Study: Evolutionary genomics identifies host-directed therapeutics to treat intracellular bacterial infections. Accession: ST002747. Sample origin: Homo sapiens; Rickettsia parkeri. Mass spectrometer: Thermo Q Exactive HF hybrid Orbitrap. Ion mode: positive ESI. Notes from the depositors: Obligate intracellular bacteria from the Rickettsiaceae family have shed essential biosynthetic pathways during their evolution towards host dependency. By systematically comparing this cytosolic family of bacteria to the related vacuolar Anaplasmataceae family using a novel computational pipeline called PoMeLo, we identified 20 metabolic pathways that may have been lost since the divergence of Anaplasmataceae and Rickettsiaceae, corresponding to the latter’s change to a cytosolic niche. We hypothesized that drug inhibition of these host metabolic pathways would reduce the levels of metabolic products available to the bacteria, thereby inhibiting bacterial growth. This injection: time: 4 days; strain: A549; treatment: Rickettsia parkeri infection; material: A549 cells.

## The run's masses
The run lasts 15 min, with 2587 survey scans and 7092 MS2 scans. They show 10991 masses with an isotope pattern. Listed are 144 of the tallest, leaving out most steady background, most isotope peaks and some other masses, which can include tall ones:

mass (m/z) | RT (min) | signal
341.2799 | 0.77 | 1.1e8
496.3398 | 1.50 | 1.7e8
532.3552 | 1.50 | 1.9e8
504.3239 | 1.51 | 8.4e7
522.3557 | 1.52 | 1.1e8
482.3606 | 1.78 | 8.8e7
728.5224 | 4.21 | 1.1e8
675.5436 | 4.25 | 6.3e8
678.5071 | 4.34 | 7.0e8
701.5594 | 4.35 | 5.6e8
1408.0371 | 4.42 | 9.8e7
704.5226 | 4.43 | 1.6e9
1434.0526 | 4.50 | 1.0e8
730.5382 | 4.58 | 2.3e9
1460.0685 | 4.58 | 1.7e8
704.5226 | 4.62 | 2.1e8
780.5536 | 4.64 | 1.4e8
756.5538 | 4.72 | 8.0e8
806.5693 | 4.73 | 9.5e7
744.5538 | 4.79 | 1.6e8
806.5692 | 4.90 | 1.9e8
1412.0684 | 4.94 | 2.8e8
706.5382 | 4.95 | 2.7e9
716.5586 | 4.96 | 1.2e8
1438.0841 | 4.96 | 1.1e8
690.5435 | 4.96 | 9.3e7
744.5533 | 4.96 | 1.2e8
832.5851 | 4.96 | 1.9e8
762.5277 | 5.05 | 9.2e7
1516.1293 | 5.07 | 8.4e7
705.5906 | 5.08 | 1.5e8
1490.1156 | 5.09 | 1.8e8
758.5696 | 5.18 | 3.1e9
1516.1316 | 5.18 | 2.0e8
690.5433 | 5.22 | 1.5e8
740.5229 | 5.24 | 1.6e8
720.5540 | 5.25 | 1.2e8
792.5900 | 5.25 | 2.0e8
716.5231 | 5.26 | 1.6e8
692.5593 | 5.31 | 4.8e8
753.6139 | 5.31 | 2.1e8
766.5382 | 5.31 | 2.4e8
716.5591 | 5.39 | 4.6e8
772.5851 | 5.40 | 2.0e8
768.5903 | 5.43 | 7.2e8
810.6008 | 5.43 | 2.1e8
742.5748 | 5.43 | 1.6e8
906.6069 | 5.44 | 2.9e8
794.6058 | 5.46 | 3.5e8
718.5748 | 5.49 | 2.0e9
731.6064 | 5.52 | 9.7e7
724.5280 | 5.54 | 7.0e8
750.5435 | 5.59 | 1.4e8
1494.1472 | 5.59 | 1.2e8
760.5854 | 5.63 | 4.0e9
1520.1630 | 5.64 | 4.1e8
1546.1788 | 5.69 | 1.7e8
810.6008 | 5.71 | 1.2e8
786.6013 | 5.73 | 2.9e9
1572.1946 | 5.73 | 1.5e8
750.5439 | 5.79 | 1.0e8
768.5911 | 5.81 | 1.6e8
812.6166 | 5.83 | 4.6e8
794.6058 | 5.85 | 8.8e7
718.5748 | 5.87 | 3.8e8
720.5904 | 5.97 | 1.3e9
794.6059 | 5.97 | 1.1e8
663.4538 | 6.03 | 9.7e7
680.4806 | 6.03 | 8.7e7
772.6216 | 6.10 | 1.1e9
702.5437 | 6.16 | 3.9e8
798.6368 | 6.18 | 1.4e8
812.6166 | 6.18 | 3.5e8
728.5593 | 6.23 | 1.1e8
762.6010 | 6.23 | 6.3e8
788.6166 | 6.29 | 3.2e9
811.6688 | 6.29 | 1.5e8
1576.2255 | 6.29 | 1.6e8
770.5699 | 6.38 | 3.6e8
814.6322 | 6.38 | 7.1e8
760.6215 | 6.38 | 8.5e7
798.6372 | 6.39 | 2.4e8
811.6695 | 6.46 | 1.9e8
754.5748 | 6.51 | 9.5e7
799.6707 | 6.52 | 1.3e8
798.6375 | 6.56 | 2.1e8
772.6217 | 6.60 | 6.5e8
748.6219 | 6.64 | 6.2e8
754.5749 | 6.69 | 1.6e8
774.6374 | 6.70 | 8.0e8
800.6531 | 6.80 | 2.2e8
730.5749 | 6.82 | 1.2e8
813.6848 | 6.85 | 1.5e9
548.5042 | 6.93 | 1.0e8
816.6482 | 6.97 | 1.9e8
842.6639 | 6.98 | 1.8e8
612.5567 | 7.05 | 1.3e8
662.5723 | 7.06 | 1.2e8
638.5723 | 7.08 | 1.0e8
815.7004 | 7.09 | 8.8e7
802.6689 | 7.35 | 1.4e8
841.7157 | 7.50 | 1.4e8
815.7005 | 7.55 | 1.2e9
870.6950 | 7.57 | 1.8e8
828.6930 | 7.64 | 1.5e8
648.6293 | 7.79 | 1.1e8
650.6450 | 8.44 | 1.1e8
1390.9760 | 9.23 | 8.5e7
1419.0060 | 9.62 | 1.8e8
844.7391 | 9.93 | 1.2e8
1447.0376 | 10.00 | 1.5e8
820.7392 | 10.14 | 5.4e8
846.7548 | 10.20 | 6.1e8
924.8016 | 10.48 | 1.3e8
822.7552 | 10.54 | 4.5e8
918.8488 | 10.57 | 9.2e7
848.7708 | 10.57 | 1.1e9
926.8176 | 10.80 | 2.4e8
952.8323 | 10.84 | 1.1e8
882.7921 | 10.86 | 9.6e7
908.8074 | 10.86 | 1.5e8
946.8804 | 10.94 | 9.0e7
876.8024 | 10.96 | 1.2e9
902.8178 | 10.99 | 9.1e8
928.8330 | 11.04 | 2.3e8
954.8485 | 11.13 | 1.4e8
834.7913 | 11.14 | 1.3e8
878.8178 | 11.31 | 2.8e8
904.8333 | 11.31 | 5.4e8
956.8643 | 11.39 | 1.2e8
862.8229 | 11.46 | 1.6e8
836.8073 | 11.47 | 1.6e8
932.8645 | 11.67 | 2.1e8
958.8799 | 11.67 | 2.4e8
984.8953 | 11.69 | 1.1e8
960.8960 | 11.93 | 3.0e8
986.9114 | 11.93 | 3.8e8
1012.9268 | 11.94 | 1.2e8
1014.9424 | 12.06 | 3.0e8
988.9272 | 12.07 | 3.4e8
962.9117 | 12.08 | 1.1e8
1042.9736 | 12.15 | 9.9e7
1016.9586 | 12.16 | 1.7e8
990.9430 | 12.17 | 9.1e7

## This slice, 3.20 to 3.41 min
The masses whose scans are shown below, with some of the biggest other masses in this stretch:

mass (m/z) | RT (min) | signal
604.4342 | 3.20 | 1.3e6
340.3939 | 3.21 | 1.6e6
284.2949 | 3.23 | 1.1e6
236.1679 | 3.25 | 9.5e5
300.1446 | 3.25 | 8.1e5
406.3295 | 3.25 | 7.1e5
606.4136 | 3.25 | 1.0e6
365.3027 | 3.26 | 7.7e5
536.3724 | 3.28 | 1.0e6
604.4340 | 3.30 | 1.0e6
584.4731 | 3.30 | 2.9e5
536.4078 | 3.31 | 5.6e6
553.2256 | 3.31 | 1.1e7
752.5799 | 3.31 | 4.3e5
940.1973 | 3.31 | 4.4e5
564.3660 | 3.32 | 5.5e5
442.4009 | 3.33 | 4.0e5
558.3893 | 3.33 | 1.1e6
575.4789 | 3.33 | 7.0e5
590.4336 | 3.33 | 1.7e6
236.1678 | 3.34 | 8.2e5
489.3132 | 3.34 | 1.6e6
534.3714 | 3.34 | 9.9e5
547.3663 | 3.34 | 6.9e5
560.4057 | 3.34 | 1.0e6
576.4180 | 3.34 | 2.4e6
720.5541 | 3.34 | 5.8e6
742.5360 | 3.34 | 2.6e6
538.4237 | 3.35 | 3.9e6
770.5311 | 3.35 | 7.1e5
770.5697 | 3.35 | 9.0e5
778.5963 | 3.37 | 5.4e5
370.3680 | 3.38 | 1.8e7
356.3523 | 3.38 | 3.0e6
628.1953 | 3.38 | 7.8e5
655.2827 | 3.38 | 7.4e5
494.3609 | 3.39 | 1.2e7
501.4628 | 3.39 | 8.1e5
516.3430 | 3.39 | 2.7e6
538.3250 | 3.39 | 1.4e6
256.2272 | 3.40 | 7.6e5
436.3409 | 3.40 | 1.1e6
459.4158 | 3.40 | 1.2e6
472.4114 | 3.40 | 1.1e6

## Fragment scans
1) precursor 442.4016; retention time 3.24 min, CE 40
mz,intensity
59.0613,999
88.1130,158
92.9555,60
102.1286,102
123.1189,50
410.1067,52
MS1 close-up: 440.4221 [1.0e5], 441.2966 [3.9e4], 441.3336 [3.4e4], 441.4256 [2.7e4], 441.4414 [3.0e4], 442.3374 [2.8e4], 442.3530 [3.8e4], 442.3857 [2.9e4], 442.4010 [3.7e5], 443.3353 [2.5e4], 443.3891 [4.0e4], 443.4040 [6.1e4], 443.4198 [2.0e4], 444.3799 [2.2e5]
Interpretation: By mass alone: 102.1286 C6H16N+, 88.1130 C5H14N+, 59.0613 C2H7N2+.

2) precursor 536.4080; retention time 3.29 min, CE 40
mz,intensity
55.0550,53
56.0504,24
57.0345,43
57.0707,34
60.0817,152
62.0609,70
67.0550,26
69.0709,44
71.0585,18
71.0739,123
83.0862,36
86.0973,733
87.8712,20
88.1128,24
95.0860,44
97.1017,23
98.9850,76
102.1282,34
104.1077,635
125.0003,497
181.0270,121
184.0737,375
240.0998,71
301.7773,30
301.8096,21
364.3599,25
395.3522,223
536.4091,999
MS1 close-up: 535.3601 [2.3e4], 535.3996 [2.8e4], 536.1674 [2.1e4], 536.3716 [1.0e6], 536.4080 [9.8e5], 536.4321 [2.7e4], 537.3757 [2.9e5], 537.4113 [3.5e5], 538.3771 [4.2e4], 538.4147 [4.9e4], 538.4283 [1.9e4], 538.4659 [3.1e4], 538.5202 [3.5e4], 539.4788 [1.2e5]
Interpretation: Likely formula C28H58NO6P ([M+H]+, ion C28H59NO6P+). (p = 0.88) Likely class: Glycerophospholipids. The spectrum may be mixed.
Structure candidates for C28H58NO6P [M+H]+, most likely first: CCCCCCCCCCCCCCCCCCOCC(CP(=O)([O-])OCC[N+](C)(C)C)OC(C)=O 6%; CCCCCCCCCCCCC=CCCCCCOCC(COP(=O)([O-])OCC[N+](C)(C)C)OC 5%; not listed 89%

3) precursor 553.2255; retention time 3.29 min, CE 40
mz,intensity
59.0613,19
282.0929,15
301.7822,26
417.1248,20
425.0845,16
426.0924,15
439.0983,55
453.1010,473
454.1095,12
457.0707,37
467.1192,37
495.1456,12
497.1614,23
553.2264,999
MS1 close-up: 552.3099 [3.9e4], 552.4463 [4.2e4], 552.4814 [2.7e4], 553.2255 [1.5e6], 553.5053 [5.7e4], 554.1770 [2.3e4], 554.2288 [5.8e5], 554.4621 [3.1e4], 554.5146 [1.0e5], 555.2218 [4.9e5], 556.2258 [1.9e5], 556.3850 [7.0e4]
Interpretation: Likely formula C34H33ClN2O3 ([M+H]+, ion C34H34ClN2O3+).

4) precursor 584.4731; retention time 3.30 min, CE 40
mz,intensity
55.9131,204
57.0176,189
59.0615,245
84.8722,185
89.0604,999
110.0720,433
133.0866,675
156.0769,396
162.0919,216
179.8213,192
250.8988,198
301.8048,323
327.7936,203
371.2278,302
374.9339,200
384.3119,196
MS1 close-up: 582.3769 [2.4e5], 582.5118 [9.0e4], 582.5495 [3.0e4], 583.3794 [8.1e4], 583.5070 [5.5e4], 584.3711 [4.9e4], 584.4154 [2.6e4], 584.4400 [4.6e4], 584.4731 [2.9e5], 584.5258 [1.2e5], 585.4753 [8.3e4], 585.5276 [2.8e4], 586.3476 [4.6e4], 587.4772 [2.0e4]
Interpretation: Best ion formula, uncertain: C30H66NO9+.

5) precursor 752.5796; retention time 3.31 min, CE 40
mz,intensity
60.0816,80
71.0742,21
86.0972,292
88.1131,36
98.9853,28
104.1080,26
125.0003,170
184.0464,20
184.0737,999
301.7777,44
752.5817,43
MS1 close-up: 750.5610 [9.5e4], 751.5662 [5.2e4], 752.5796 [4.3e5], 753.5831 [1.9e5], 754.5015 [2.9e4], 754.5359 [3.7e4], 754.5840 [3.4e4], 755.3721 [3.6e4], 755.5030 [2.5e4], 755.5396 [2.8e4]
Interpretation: Tentative formulas, best first: C40H83NO9P+ 0.80. The first would be C40H82NO9P as [M+H]+. By mass alone: 86.0972 C5H12N+, 60.0816 C3H10N+.

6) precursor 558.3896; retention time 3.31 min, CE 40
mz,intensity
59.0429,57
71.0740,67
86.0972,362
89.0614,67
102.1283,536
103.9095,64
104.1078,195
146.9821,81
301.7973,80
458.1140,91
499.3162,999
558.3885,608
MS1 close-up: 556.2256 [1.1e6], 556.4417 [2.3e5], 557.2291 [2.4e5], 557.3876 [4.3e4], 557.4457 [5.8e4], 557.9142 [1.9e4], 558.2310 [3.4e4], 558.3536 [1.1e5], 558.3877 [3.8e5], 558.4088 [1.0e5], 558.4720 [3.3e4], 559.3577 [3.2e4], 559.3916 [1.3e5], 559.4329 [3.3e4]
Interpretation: Elutes with scan 2, and together they fit one molecule, C28H58NO6P, as [M+H]+ there and [M+Na]+ here. From this scan alone: By mass alone: 104.1078 C5H14NO+, 102.1283 C6H16N+, 86.0972 C5H12N+. Possible markers: 104.1078 (choline), 86.0972 (leucine or isoleucine immonium).

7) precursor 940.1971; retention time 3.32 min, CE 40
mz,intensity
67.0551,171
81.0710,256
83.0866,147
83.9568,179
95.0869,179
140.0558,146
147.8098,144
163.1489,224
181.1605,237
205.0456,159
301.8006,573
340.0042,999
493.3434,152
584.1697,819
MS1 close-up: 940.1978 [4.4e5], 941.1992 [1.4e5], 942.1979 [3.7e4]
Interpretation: By mass alone: 163.1489 C12H19+, 83.0866 C6H11+, 81.0710 C6H9+, 67.0551 C5H7+.

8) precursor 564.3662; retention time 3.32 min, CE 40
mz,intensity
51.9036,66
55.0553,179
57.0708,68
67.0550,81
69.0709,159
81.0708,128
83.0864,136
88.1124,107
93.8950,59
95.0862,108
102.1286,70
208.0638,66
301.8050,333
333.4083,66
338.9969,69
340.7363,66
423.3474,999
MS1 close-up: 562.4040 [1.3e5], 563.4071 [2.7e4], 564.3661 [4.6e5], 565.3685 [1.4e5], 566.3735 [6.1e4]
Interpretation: Best ion formula, uncertain: C28H55NO8P+. This ion alone may not settle the call.

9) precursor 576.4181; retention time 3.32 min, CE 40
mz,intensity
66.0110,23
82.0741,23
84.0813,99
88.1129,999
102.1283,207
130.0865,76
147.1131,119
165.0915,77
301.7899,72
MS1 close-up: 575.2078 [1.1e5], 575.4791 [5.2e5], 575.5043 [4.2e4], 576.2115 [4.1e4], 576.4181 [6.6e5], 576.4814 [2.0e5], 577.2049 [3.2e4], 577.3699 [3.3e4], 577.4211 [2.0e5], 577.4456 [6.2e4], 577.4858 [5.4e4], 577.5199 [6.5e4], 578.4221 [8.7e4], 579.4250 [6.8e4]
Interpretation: By mass alone: 102.1283 C6H16N+, 88.1129 C5H14N+, 84.0813 C5H10N+.

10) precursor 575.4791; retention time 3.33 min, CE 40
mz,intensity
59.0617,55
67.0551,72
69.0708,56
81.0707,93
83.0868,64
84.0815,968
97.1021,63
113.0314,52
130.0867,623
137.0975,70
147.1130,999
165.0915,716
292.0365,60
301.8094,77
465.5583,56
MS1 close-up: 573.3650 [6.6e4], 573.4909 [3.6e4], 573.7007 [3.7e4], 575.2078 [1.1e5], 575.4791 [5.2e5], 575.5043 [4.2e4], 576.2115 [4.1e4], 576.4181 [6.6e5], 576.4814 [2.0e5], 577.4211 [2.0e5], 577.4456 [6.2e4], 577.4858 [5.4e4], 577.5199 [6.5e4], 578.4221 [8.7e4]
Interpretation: By mass alone: 137.0975 C9H13O+, 130.0867 C6H12NO2+, 84.0815 C5H10N+, 81.0707 C6H9+, 67.0551 C5H7+. Possible markers: 84.0815 (lysine or pipecolate immonium).

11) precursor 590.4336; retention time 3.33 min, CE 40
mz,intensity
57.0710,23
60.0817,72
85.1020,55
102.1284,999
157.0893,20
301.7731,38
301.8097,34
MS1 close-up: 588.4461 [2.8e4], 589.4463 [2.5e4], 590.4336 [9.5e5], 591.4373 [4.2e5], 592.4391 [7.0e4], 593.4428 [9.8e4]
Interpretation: Tentative formulas, best first: C35H61NO4P+ 0.29. By mass alone: 102.1284 C6H16N+, 85.1020 C6H13+, 60.0817 C3H10N+.

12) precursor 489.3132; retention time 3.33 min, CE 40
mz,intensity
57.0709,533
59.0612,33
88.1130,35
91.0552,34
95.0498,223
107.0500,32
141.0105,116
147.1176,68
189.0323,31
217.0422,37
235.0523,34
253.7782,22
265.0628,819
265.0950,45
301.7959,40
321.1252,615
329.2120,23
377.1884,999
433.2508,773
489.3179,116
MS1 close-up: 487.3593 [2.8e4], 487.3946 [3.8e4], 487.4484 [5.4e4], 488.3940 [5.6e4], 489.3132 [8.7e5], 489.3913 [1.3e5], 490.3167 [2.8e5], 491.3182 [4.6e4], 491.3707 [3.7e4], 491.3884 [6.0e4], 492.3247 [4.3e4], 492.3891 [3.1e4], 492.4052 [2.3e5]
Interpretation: Likely formula C29H45O4P ([M+H]+, ion C29H46O4P+).

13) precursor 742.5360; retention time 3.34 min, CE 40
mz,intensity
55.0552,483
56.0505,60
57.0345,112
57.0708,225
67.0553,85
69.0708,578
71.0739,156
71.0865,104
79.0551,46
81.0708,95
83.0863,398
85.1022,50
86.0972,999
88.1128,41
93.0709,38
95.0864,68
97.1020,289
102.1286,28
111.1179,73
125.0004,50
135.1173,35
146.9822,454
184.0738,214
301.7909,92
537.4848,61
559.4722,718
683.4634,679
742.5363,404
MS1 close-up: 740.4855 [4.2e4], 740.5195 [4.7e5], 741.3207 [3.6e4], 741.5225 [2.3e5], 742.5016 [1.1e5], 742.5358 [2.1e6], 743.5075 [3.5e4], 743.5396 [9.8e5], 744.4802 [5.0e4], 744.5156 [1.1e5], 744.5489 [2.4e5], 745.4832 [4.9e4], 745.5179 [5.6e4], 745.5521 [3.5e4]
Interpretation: Likely the lipid PC 31:0 (C39H78NO8P, [M+Na]+). (p = 0.80)

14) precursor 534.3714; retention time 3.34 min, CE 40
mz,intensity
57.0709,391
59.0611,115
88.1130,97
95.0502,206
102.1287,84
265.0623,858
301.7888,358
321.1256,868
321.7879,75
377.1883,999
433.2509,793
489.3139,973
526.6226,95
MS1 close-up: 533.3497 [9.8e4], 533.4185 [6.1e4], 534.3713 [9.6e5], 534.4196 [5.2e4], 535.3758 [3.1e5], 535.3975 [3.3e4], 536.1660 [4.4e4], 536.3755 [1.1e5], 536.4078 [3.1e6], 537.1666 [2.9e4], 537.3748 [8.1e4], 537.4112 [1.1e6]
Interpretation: By mass alone: 102.1287 C6H16N+, 95.0502 C6H7O+, 88.1130 C5H14N+, 59.0611 C2H7N2+.

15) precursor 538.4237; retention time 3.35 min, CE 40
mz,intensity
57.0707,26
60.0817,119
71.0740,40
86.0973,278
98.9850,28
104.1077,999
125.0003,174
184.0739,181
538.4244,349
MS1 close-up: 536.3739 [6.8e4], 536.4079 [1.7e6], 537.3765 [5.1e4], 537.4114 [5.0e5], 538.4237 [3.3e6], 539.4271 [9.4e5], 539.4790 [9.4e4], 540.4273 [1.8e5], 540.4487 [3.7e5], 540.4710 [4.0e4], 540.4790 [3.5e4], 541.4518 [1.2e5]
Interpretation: Likely formula C28H60NO6P ([M+H]+, ion C28H61NO6P+). (p = 0.88) Likely class: Glycerophospholipids.

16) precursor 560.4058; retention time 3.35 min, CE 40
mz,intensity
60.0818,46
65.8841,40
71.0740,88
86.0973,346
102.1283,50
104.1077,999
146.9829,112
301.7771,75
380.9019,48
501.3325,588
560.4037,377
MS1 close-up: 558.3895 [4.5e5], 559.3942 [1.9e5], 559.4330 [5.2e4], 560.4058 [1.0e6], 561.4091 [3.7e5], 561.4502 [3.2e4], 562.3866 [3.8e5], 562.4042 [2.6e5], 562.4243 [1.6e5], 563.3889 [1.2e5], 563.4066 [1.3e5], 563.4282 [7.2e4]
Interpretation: Appears at about the same time as scan 15, and the two masses fit one molecule, C28H60NO6P, as [M+H]+ there and [M+Na]+ here. Likely the lipid LPC O-20:0 (C28H60NO6P, [M+Na]+). (p = 0.77)

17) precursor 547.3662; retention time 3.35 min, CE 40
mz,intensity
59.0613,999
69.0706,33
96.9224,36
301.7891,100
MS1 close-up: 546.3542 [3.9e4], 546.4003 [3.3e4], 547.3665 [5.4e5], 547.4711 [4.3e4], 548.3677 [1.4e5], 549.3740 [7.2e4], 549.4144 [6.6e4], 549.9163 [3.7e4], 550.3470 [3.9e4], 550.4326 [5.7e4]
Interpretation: Best ion formula, uncertain: C31H52N2O4P+. This ion alone may not settle the call. (p = 0.50)

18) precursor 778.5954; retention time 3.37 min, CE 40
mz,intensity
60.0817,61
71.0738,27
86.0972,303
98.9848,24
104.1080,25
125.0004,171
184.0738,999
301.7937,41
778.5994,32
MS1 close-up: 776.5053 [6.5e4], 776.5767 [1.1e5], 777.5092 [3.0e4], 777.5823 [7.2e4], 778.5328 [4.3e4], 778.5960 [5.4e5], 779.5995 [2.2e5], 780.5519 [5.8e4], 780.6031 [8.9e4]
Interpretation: Fragment formulas: 184.0738 C5H15NO4P+, 125.0004 C2H6O4P+, 86.0972 C5H12N+, 60.0817 C3H10N+. Likely formula C42H85NO9P ([M]+, ion C42H85NO9P+). (p = 0.75) Likely class: Glycerophospholipids.

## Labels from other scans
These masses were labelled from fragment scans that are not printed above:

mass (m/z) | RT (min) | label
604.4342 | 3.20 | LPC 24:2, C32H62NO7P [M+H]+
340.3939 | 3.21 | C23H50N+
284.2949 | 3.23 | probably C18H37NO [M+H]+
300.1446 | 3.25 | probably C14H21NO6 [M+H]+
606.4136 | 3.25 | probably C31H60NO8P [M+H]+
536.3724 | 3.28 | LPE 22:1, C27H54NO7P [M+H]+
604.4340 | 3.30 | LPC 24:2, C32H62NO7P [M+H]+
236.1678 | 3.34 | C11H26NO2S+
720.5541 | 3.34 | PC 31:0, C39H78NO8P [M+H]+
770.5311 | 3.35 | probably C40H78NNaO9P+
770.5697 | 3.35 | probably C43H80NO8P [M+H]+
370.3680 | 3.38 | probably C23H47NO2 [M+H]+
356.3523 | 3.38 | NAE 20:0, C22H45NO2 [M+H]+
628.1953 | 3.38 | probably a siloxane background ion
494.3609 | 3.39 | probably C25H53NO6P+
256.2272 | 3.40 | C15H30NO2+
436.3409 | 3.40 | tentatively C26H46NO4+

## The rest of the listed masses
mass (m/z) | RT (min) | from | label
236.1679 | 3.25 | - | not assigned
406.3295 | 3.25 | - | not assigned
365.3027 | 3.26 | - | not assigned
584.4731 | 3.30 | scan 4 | tentatively C30H66NO9+
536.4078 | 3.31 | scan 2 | probably C28H58NO6P [M+H]+ (the spectrum may be mixed)
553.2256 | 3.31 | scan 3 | probably C34H33ClN2O3 [M+H]+
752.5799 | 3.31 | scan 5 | not assigned
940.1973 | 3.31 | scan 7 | not assigned
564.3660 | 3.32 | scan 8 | tentatively C28H55NO8P+
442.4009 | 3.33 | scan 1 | not assigned
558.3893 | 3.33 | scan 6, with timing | probably [M+Na]+ of the molecule that gives 536.4078 (C28H58NO6P)
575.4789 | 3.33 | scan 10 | not assigned
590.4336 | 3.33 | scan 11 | not assigned
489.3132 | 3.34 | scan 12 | probably C29H45O4P [M+H]+
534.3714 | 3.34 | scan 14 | not assigned
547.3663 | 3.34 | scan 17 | tentatively C31H52N2O4P+
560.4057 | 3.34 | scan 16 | likely LPC O-20:0, C28H60NO6P [M+Na]+
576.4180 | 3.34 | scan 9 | not assigned
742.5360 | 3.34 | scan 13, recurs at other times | likely PC 31:0, C39H78NO8P [M+Na]+ (perhaps background, or a peak's tail)
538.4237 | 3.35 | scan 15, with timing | probably [M+H]+ of the molecule that gives 560.4057 (likely LPC O-20:0)
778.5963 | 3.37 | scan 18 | probably C42H85NO9P [M]+
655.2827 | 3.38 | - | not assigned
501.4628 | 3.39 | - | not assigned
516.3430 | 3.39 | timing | probably [M+Na]+ of the molecule that gives 494.3609 (C25H52NO6P)
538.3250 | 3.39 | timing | probably [M+2Na-H]+ of the molecule that gives 494.3609 (C25H52NO6P)
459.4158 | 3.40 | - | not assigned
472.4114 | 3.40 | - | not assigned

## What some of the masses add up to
- At 3.31 min, 2 masses probably come from one molecule, C28H58NO6P: 536.4078 [M+H]+ and 558.3893 [M+Na]+.
- At 3.34 min, 2 masses probably come from one molecule, likely LPC O-20:0 (C28H60NO6P): 560.4057 [M+Na]+ and 538.4237 [M+H]+.
- At 3.39 min, 3 masses probably come from one molecule, C25H52NO6P: 494.3609 [M+H]+, 516.3430 [M+Na]+ and 538.3250 [M+2Na-H]+.